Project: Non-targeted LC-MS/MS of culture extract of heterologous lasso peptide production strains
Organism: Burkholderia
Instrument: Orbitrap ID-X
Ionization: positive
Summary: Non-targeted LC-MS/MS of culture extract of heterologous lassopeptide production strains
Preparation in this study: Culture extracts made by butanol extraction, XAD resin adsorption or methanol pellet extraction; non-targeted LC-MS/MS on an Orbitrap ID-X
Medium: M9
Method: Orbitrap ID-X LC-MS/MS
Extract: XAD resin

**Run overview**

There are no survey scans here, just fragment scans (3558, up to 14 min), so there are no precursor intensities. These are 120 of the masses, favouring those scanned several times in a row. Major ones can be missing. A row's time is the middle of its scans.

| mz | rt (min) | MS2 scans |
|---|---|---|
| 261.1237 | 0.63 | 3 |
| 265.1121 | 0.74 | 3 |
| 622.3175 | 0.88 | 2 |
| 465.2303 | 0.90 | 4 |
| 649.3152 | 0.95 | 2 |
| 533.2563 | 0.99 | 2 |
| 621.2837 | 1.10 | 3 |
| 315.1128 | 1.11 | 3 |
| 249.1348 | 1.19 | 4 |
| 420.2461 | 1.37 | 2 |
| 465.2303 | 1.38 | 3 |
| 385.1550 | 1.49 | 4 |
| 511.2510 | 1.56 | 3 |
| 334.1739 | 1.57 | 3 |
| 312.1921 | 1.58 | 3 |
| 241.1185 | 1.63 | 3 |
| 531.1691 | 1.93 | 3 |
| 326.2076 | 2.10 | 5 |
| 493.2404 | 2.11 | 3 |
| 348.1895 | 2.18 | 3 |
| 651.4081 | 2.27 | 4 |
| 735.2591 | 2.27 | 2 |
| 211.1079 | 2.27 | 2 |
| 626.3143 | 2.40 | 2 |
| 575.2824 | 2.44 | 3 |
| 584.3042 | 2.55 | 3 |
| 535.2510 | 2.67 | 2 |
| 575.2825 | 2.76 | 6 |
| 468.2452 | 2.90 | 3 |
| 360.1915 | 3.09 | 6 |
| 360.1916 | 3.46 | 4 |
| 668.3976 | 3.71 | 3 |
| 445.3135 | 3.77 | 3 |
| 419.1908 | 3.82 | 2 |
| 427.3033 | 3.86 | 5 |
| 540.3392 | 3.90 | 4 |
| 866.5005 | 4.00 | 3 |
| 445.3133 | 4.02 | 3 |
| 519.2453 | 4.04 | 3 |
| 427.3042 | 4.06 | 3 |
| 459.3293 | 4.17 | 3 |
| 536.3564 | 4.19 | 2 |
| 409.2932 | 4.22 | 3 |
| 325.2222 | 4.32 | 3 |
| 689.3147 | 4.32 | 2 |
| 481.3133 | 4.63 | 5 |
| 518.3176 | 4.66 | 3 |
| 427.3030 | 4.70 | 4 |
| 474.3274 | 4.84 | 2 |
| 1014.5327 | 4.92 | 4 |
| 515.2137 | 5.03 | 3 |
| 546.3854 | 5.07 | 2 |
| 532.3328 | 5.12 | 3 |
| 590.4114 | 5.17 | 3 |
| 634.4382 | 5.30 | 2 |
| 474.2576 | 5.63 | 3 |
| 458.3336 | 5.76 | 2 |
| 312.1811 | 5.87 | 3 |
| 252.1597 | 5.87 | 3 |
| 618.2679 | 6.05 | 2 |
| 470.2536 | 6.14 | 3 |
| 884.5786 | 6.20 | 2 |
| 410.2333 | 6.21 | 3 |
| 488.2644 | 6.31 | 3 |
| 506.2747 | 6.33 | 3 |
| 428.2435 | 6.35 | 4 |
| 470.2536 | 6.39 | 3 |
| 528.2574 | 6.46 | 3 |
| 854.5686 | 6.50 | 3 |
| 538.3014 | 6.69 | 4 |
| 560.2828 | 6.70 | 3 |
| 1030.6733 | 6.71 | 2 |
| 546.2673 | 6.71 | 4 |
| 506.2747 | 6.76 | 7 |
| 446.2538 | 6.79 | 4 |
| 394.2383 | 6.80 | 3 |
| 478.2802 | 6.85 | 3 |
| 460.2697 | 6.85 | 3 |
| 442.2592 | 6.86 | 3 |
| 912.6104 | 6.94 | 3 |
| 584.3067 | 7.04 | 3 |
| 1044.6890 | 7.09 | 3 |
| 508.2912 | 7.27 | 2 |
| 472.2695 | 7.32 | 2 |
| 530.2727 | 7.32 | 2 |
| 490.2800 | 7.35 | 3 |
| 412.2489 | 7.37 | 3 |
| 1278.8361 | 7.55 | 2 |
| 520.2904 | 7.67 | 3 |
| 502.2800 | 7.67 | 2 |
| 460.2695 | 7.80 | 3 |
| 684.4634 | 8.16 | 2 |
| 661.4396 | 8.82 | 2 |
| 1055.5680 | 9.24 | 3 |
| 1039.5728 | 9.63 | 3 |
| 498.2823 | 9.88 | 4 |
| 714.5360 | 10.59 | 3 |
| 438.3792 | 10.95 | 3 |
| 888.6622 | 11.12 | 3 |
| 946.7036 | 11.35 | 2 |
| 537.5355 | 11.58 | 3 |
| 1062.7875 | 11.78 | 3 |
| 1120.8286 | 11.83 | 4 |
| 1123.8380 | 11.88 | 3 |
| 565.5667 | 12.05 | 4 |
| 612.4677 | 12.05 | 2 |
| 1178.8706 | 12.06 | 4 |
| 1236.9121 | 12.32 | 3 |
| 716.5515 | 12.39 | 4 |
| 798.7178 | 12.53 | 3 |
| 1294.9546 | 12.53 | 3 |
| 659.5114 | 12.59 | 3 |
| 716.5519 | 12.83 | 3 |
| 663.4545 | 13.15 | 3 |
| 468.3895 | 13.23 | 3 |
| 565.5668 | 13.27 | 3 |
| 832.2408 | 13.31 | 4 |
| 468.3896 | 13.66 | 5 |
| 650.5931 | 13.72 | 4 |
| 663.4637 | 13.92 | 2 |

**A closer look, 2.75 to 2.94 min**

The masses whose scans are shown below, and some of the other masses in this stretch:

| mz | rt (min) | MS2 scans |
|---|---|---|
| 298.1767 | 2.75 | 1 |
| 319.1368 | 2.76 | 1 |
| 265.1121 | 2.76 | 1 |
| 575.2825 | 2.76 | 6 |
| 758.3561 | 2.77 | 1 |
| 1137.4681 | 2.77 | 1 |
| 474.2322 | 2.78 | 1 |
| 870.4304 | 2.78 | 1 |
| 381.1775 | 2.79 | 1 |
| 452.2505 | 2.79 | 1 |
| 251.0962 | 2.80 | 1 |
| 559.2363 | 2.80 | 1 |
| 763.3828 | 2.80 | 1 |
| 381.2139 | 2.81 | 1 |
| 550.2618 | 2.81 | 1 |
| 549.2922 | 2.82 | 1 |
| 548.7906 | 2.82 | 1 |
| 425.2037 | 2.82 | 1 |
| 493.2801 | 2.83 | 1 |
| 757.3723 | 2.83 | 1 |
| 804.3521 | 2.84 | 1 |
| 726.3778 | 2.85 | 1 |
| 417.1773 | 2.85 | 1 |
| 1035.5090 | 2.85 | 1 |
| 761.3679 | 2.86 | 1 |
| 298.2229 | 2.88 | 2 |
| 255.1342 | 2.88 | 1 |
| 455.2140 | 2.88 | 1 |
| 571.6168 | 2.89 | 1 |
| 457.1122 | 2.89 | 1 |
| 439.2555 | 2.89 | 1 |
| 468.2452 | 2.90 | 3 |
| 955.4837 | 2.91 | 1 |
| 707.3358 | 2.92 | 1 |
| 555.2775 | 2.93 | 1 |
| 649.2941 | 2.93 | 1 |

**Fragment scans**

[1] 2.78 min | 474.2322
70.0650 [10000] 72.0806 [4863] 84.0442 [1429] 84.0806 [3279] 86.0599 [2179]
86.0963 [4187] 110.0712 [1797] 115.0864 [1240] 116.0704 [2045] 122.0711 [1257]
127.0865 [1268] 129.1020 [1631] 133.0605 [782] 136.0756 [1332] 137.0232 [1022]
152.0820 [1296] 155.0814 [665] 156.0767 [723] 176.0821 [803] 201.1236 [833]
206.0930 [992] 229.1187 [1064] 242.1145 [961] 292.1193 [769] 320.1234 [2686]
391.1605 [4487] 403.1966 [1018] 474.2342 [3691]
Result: Low-mass fragments fit 156.0767 C6H10N3O2+, 155.0814 C7H11N2O2+, 152.0820 C7H10N3O+, 136.0756 C8H10NO+, 129.1020 C6H13N2O+, 127.0865 C6H11N2O+, 122.0711 C6H8N3+, 116.0704 C5H10NO2+, 115.0864 C5H11N2O+, 110.0712 C5H8N3+, 86.0963 C5H12N+, 86.0599 C4H8NO+, 84.0806 C5H10N+, 84.0442 C4H6NO+, 72.0806 C4H10N+, 70.0650 C4H8N+. Possible markers: 110.0712 (histidine immonium), 86.0963 (leucine or isoleucine immonium), 84.0806 (lysine or pipecolate immonium). No formula scored well. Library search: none.

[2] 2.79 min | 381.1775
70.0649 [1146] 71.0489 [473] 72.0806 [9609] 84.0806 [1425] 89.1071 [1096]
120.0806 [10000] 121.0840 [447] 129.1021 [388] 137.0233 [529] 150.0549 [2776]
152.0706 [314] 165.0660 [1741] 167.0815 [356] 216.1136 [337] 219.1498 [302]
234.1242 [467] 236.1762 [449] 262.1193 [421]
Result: Low-mass fragments fit 120.0806 C8H10N+, 89.1071 C4H13N2+, 84.0806 C5H10N+, 72.0806 C4H10N+, 70.0649 C4H8N+. Possible markers: 120.0806 (phenylalanine immonium). Candidate ion formulas, none certain: C17H25N4O6+ 0.49. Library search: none.

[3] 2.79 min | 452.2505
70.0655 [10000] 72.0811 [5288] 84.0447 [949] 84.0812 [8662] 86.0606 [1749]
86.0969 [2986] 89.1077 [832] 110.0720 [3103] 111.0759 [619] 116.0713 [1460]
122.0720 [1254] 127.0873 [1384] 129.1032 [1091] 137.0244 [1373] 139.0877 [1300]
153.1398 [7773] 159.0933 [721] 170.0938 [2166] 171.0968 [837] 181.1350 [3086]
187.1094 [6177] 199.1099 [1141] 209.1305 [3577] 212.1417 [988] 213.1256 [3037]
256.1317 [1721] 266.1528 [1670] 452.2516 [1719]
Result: Best ion formula, uncertain: C21H34N5O6+.
Fragment ions:
  70.0655: C4H8N+
  72.0811: C4H10N+
  84.0447: C4H6NO+
  84.0812: C5H10N+
  86.0606: C4H8NO+
  86.0969: C5H12N+
  89.1077: C4H13N2+
  110.0720: C5H8N3+
  116.0713: C5H10NO2+
  122.0720: C6H8N3+
  127.0873: C6H11N2O+
  187.1094: C11H13N3+•
  199.1099: C12H13N3+•
  213.1256: C13H15N3+•
  256.1317: C14H16N4O+•
  266.1528: C18H20NO+
  452.2516: precursor

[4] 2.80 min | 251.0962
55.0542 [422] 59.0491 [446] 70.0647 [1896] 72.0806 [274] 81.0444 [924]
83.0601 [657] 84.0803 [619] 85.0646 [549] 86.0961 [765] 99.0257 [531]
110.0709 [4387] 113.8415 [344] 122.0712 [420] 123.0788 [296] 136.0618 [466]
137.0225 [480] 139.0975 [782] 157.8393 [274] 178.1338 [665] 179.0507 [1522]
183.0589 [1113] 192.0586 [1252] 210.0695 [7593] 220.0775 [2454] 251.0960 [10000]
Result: Composition C11H15N4OS+; not identified further.
Fragment ions:
  55.0542: C4H7+
  59.0491: C3H7O+
  70.0647: C4H8N+
  81.0444: C4H5N2+
  83.0601: C4H7N2+
  84.0803: C5H10N+
  85.0646: C5H9O+
  86.0961: C5H12N+
  99.0257: C5H7S+
  110.0709: C5H8N3+
  122.0712: C6H8N3+
  139.0975: C6H11N4+
  179.0507: C8H9N3S+•
  183.0589: C8H11N2OS+ (loss of C3H4N2)
  192.0586: C9H10N3S+ (loss of C2H5NO)
  210.0695: C9H12N3OS+ (loss of C2H3N)
  220.0775: C10H12N4S+•
  251.0960: precursor

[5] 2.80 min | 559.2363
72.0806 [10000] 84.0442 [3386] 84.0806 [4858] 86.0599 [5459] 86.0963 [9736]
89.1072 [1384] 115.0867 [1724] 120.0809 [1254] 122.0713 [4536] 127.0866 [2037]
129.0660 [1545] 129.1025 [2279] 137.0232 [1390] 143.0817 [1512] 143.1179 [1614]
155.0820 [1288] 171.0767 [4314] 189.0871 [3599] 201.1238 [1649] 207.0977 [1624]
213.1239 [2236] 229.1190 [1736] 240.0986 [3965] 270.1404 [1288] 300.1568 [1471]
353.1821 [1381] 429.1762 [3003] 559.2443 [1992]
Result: C23H39N6O6S2+; most likely C23H38N6O6S2 as [M+H]+. No structure assigned. This scan alone may not settle the call.
Fragment ions:
  72.0806: C4H10N+
  84.0442: C4H6NO+
  84.0806: C5H10N+
  86.0599: C4H8NO+
  86.0963: C5H12N+
  89.1072: C4H13N2+
  115.0867: C5H11N2O+
  120.0809: C8H10N+
  122.0713: C6H8N3+
  127.0866: C6H11N2O+
  129.0660: C5H9N2O2+
  129.1025: C6H13N2O+
  137.0232: C7H5O3+
  143.0817: C6H11N2O2+
  143.1179: C7H15N2O+
  155.0820: C7H11N2O2+
  171.0767: C7H11N2O3+
  189.0871: C7H13N2O4+
  201.1238: C9H17N2O3+
  213.1239: C10H17N2O3+
  270.1404: C7H20N5O6+
  300.1568: C14H26N3S2+

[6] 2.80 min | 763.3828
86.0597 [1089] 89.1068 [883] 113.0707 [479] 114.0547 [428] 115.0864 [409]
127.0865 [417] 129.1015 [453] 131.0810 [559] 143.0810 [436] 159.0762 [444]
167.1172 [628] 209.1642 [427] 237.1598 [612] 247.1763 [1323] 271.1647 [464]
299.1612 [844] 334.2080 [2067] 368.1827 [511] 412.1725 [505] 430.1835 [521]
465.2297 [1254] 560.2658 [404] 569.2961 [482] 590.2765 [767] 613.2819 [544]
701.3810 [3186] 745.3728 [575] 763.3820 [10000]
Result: Low-mass fragments fit 159.0762 C6H11N2O3+, 143.0810 C6H11N2O2+, 131.0810 C5H11N2O2+, 127.0865 C6H11N2O+, 115.0864 C5H11N2O+, 114.0547 C5H8NO2+, 113.0707 C5H9N2O+, 89.1068 C4H13N2+, 86.0597 C4H8NO+. No formula scored well. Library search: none.

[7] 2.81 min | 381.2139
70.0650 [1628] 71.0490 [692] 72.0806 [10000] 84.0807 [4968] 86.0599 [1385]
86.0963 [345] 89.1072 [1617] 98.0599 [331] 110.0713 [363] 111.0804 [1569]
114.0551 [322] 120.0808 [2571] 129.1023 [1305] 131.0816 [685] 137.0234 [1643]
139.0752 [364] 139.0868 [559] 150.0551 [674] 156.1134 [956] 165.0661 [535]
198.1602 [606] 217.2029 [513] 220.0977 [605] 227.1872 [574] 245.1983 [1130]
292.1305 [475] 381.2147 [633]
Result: Best ion formula, uncertain: C18H29N4O5+. This ion alone may not settle the call.
Fragment ions:
  70.0650: C4H8N+
  71.0490: C4H7O+
  72.0806: C4H10N+
  84.0807: C5H10N+
  86.0599: C4H8NO+
  89.1072: C4H13N2+
  111.0804: C7H11O+
  120.0808: C8H10N+
  129.1023: C6H13N2O+
  131.0816: C5H11N2O2+
  137.0234: C7H5O3+
  139.0868: C7H11N2O+
  150.0551: C8H8NO2+
  156.1134: C7H14N3O+
  165.0661: C8H9N2O2+
  198.1602: C10H20N3O+
  217.2029: C10H25N4O+
  227.1872: C11H23N4O+
  381.2147: precursor

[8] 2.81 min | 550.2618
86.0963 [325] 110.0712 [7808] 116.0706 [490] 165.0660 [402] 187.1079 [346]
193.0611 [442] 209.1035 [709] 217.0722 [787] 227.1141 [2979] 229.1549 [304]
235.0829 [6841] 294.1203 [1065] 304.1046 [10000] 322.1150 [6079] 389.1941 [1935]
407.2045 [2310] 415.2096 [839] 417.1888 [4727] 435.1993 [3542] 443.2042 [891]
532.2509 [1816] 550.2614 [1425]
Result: C24H36N7O8+; most likely C24H35N7O8 as [M+H]+. No structure assigned. This scan alone may not settle the call.
Fragment ions:
  110.0712: C5H8N3+
  116.0706: C5H10NO2+
  165.0660: C8H9N2O2+
  193.0611: C9H9N2O3+
  209.1035: C9H13N4O2+
  217.0722: C10H9N4O2+
  227.1141: C9H15N4O3+
  235.0829: C10H11N4O3+
  294.1203: C12H16N5O4+
  304.1046: C13H14N5O4+
  322.1150: C13H16N5O5+
  435.1993: C19H27N6O6+
  443.2042: C21H27N6O5+
  532.2509: C24H34N7O7+ (loss of H2O)
  550.2614: precursor

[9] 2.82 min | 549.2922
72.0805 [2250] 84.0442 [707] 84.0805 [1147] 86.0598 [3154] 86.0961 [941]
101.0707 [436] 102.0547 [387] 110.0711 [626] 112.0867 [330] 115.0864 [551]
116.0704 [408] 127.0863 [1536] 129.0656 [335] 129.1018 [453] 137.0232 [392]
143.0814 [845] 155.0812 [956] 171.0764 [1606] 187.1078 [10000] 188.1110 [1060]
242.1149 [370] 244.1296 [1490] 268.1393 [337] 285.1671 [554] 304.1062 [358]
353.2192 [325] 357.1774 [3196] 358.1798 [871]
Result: Low-mass fragments fit 171.0764 C7H11N2O3+, 155.0812 C7H11N2O2+, 143.0814 C6H11N2O2+, 127.0863 C6H11N2O+, 115.0864 C5H11N2O+, 110.0711 C5H8N3+, 86.0961 C5H12N+, 86.0598 C4H8NO+, 84.0805 C5H10N+, 84.0442 C4H6NO+, 72.0805 C4H10N+. Candidate ion formulas, none certain: C27H41N4O8+ 0.30. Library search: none.

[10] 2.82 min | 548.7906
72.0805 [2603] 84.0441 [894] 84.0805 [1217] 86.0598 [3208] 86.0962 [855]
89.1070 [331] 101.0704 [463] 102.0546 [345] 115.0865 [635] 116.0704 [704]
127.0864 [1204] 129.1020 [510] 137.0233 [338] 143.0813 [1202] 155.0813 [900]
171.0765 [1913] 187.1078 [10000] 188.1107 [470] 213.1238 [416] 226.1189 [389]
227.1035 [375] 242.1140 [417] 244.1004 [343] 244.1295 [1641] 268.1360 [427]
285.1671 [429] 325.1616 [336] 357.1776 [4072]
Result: Low-mass fragments fit 171.0765 C7H11N2O3+, 155.0813 C7H11N2O2+, 143.0813 C6H11N2O2+, 129.1020 C6H13N2O+, 127.0864 C6H11N2O+, 116.0704 C5H10NO2+, 115.0865 C5H11N2O+, 86.0962 C5H12N+, 86.0598 C4H8NO+, 84.0805 C5H10N+, 84.0441 C4H6NO+, 72.0805 C4H10N+. No formula scored well. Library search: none.

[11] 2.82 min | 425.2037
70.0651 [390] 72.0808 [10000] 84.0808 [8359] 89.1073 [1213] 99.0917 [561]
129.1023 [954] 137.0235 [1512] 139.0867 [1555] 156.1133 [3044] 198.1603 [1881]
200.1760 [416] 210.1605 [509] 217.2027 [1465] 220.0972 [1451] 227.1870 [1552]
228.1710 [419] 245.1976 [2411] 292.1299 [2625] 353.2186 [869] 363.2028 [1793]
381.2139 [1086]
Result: C19H29N4O7+; most likely C19H28N4O7 as [M+H]+. No structure assigned.
Fragment ions:
  72.0808: C4H10N+
  84.0808: C5H10N+
  89.1073: C4H13N2+
  99.0917: C5H11N2+
  129.1023: C6H13N2O+
  137.0235: C7H5O3+
  139.0867: C7H11N2O+
  156.1133: C7H14N3O+
  198.1603: C10H20N3O+
  200.1760: C10H22N3O+
  210.1605: C11H20N3O+
  220.0972: C12H14NO3+
  227.1870: C11H23N4O+
  228.1710: C11H22N3O2+
  245.1976: C11H25N4O2+
  353.2186: C17H29N4O4+ (loss of C2O3)
  363.2028: C18H27N4O4+ (loss of CH2O3)
  381.2139: C18H29N4O5+ (loss of CO2)

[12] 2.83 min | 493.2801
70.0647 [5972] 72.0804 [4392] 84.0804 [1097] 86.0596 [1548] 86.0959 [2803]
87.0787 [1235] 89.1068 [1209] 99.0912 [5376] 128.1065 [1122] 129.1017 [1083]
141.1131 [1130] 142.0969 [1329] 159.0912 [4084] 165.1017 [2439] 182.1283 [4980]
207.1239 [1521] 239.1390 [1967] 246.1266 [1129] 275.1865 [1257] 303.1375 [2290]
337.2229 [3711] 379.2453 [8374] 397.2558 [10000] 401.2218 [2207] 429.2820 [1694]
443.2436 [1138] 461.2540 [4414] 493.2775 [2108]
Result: Precursor loses CH4O to 461.2540. Low-mass fragments fit 165.1017 C9H13N2O+, 159.0912 C10H11N2+, 141.1131 C6H13N4+, 129.1017 C6H13N2O+, 128.1065 C7H14NO+, 99.0912 C5H11N2+, 89.1068 C4H13N2+, 86.0959 C5H12N+, 86.0596 C4H8NO+, 84.0804 C5H10N+, 72.0804 C4H10N+, 70.0647 C4H8N+. Possible markers: 159.0912 (tryptophan immonium), 86.0959 (leucine or isoleucine immonium), 70.0647 (proline immonium). No formula scored well. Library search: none.

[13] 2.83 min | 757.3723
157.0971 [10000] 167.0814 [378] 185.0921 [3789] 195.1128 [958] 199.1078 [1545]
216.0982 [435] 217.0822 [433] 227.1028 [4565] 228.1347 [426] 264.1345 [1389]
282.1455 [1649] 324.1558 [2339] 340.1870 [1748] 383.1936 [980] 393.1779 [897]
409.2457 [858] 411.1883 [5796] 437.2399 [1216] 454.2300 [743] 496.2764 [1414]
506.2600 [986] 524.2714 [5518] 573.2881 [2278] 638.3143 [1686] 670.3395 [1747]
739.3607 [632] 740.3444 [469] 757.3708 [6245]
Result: C32H53N8O13+; most likely C32H52N8O13 as [M+H]+. No structure assigned.
Fragment ions:
  157.0971: C7H13N2O2+
  185.0921: C8H13N2O3+
  195.1128: C10H15N2O2+
  199.1078: C9H15N2O3+
  228.1347: C10H18N3O3+
  264.1345: C13H18N3O3+
  383.1936: C18H23N8O2+
  393.1779: C19H21N8O2+
  409.2457: C21H29N8O+
  437.2399: C21H33N4O6+
  454.2300: C20H32N5O7+
  573.2881: C24H41N6O10+
  638.3143: C28H44N7O10+
  670.3395: C29H48N7O11+ (loss of C3H5NO2)
  739.3607: C32H51N8O12+ (loss of H2O)
  740.3444: C32H50N7O13+ (loss of NH3)
  757.3708: precursor

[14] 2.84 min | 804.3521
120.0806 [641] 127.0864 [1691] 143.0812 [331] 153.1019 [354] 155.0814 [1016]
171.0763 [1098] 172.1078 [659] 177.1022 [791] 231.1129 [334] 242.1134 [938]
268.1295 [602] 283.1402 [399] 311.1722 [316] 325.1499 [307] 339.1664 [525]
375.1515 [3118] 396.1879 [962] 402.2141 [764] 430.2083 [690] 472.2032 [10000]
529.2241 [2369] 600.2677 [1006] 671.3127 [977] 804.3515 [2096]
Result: Low-mass fragments fit 172.1078 C7H14N3O2+, 171.0763 C7H11N2O3+, 155.0814 C7H11N2O2+, 127.0864 C6H11N2O+, 120.0806 C8H10N+. No formula scored well. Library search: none.

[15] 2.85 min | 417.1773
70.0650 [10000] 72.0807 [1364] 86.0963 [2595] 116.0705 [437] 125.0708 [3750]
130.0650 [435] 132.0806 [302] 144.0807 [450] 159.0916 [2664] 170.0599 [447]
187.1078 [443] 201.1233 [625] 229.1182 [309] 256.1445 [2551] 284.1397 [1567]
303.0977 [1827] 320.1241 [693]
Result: Likely O=C(O)CC(NC(=O)C(Cc1c[nH]c2ccccc12)NC(=O)C1CCCN1)C(=O)O or a close isomer (C20H24N4O6, [M+H]+). Class: Peptidomimetics.
Fragment ions:
  70.0650: C4H8N+
  72.0807: C4H10N+
  86.0963: C5H12N+
  116.0705: C5H10NO2+
  125.0708: C6H9N2O+
  130.0650: C9H8N+
  144.0807: C10H10N+
  159.0916: C10H11N2+
  170.0599: C11H8NO+
  187.1078: C8H15N2O3+
  201.1233: C9H17N2O3+
  256.1445: C15H18N3O+
  284.1397: C16H18N3O2+
  303.0977: C15H15N2O5+
  320.1241: C15H18N3O5+ (loss of C5H7NO)

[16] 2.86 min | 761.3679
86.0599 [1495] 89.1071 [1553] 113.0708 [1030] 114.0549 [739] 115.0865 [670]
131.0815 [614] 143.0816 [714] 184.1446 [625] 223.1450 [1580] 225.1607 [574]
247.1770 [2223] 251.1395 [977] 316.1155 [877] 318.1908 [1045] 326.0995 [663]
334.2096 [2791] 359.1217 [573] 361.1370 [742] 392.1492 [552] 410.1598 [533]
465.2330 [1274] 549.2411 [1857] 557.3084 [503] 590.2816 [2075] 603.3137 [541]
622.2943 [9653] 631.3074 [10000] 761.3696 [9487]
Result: Low-mass fragments fit 143.0816 C6H11N2O2+, 131.0815 C5H11N2O2+, 115.0865 C5H11N2O+, 114.0549 C5H8NO2+, 113.0708 C5H9N2O+, 89.1071 C4H13N2+, 86.0599 C4H8NO+. No formula scored well. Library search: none.

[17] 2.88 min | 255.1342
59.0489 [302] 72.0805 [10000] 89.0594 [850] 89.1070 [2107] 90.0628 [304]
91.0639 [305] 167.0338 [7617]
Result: C12H19N2O4+; most likely C12H18N2O4 as [M+H]+. No structure assigned.
Structure candidates for C12H18N2O4 [M+H]+, most likely first:
  COc1c(O)ccc(C(=O)NCCCCN)c1O (in silico), p=13%
  COc1ccc(O)c(C(=O)NCCCCN)c1O (in silico), p=5%
  something else, p=82%
Fragment ions:
  72.0805: C4H10N+
  89.0594: C4H9O2+
  89.1070: C4H13N2+
  167.0338: C8H7O4+ (loss of C4H12N2)

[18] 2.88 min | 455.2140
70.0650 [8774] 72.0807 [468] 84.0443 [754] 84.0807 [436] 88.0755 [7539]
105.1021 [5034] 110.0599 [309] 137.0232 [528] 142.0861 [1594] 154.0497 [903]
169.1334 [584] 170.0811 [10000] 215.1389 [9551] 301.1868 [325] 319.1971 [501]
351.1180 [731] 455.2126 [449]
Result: Best ion formula, uncertain: C20H31N4O8+.
Fragment ions:
  70.0650: C4H8N+
  72.0807: C4H10N+
  84.0443: C4H6NO+
  84.0807: C5H10N+
  88.0755: C4H10NO+
  105.1021: C4H13N2O+
  137.0232: C7H5O3+
  142.0861: C7H12NO2+
  154.0497: C7H8NO3+
  169.1334: C9H17N2O+
  170.0811: C8H12NO3+
  215.1389: C10H19N2O3+
  319.1971: C13H27N4O5+
  351.1180: C16H19N2O7+
  455.2126: precursor

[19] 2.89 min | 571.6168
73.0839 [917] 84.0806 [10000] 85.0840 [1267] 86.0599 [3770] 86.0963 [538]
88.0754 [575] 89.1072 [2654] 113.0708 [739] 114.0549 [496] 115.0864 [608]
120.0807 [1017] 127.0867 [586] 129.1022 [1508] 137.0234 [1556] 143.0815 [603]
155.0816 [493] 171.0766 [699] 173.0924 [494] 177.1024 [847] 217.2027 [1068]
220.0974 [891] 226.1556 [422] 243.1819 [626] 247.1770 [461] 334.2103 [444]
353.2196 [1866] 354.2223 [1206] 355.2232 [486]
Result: Low-mass fragments fit 171.0766 C7H11N2O3+, 143.0815 C6H11N2O2+, 129.1022 C6H13N2O+, 127.0867 C6H11N2O+, 120.0807 C8H10N+, 115.0864 C5H11N2O+, 113.0708 C5H9N2O+, 89.1072 C4H13N2+, 88.0754 C4H10NO+, 86.0963 C5H12N+, 86.0599 C4H8NO+, 84.0806 C5H10N+. Possible markers: 84.0806 (lysine or pipecolate immonium). No formula scored well. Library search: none.

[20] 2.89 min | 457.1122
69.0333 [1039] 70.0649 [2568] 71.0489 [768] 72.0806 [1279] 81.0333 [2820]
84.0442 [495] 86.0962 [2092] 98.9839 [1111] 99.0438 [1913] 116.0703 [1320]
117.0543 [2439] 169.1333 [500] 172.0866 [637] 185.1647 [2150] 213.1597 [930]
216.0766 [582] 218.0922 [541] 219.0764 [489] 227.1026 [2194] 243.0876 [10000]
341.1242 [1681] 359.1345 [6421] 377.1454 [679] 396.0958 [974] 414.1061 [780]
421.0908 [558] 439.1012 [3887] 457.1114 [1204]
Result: Formula C17H21N4O9P, ion [M+H]+. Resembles flavin mononucleotide (Cc1cc2nc3c(O)nc(=O)nc-3n(CC(O)C(O)C(O)COP(=O)(O)O)c2cc1C) but not peak for peak; possibly an isomer.
Fragment ions:
  69.0333: C4H5O+
  70.0649: C4H8N+
  71.0489: C4H7O+
  72.0806: C4H10N+
  81.0333: C5H5O+
  98.9839: H4O4P+
  99.0438: C5H7O2+
  116.0703: C5H10NO2+
  117.0543: C5H9O3+
  172.0866: C10H10N3+
  216.0766: C11H10N3O2+
  243.0876: C12H11N4O2+
  359.1345: C17H19N4O5+ (loss of H3PO4)
  377.1454: C17H21N4O6+ (loss of HPO3)
  396.0958: C16H19N3O7P+ (loss of CH3NO2)
  414.1061: C16H21N3O8P+ (loss of HNCO)
  421.0908: C17H18N4O7P+ (loss of 2 H2O)
  439.1012: C17H20N4O8P+ (loss of H2O)
  457.1114: precursor

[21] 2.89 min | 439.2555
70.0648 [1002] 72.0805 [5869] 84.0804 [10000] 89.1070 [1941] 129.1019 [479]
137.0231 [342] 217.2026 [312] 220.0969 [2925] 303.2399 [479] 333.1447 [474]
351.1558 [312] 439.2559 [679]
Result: Best ion formula, uncertain: C21H35N4O6+. This ion alone may not settle the call.
Fragment ions:
  70.0648: C4H8N+
  72.0805: C4H10N+
  84.0804: C5H10N+
  89.1070: C4H13N2+
  129.1019: C6H13N2O+
  220.0969: C12H14NO3+
  439.2559: precursor

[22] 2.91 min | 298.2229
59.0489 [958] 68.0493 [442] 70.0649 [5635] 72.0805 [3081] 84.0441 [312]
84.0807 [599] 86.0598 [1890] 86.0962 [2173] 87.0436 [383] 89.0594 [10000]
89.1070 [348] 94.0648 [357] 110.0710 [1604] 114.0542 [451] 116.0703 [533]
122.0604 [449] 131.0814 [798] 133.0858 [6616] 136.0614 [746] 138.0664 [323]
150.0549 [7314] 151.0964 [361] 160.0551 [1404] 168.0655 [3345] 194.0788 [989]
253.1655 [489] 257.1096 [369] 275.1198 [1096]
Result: Best ion formula, uncertain: C13H32NO6+. The call may need more than this one scan.
Fragment ions:
  59.0489: C3H7O+
  89.0594: C4H9O2+

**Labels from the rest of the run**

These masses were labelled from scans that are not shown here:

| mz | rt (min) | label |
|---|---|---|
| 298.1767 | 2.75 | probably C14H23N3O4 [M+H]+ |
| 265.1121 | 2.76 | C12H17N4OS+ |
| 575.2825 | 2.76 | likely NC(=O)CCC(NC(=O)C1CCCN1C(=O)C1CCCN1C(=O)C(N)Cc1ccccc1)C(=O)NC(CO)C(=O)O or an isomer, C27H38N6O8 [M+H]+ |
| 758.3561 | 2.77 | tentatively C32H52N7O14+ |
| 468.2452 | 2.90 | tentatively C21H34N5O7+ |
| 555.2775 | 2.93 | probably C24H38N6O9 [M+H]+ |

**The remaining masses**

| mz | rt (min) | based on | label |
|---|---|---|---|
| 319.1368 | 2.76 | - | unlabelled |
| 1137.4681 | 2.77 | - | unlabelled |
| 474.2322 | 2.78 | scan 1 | unlabelled |
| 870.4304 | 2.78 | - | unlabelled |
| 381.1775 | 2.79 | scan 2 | unlabelled |
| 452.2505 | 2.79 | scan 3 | tentatively C21H34N5O6+ |
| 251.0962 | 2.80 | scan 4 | C11H15N4OS+ |
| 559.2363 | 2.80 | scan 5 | probably C23H38N6O6S2 [M+H]+ |
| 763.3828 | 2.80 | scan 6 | unlabelled |
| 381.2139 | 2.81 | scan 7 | tentatively C18H29N4O5+ |
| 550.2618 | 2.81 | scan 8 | probably C24H35N7O8 [M+H]+ |
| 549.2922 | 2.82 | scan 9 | unlabelled |
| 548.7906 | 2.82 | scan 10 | unlabelled |
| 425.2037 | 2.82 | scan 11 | probably C19H28N4O7 [M+H]+ |
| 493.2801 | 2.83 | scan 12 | unlabelled |
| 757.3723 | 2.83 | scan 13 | probably C32H52N8O13 [M+H]+ |
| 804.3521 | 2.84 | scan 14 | unlabelled |
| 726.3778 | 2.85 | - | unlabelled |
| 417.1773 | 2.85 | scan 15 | likely O=C(O)CC(NC(=O)C(Cc1c[nH]c2ccccc12)NC(=O)C1CCCN1)C(=O)O or an isomer, C20H24N4O6 [M+H]+ |
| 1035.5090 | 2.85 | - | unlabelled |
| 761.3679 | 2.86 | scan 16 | unlabelled |
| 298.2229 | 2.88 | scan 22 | tentatively C13H32NO6+ |
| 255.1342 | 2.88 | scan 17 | probably C12H18N2O4 [M+H]+ |
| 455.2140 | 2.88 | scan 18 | tentatively C20H31N4O8+ |
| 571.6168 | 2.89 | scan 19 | unlabelled |
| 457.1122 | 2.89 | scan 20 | tentatively flavin mononucleotide or an isomer, C17H21N4O9P [M+H]+ |
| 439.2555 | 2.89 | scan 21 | tentatively C21H35N4O6+ |
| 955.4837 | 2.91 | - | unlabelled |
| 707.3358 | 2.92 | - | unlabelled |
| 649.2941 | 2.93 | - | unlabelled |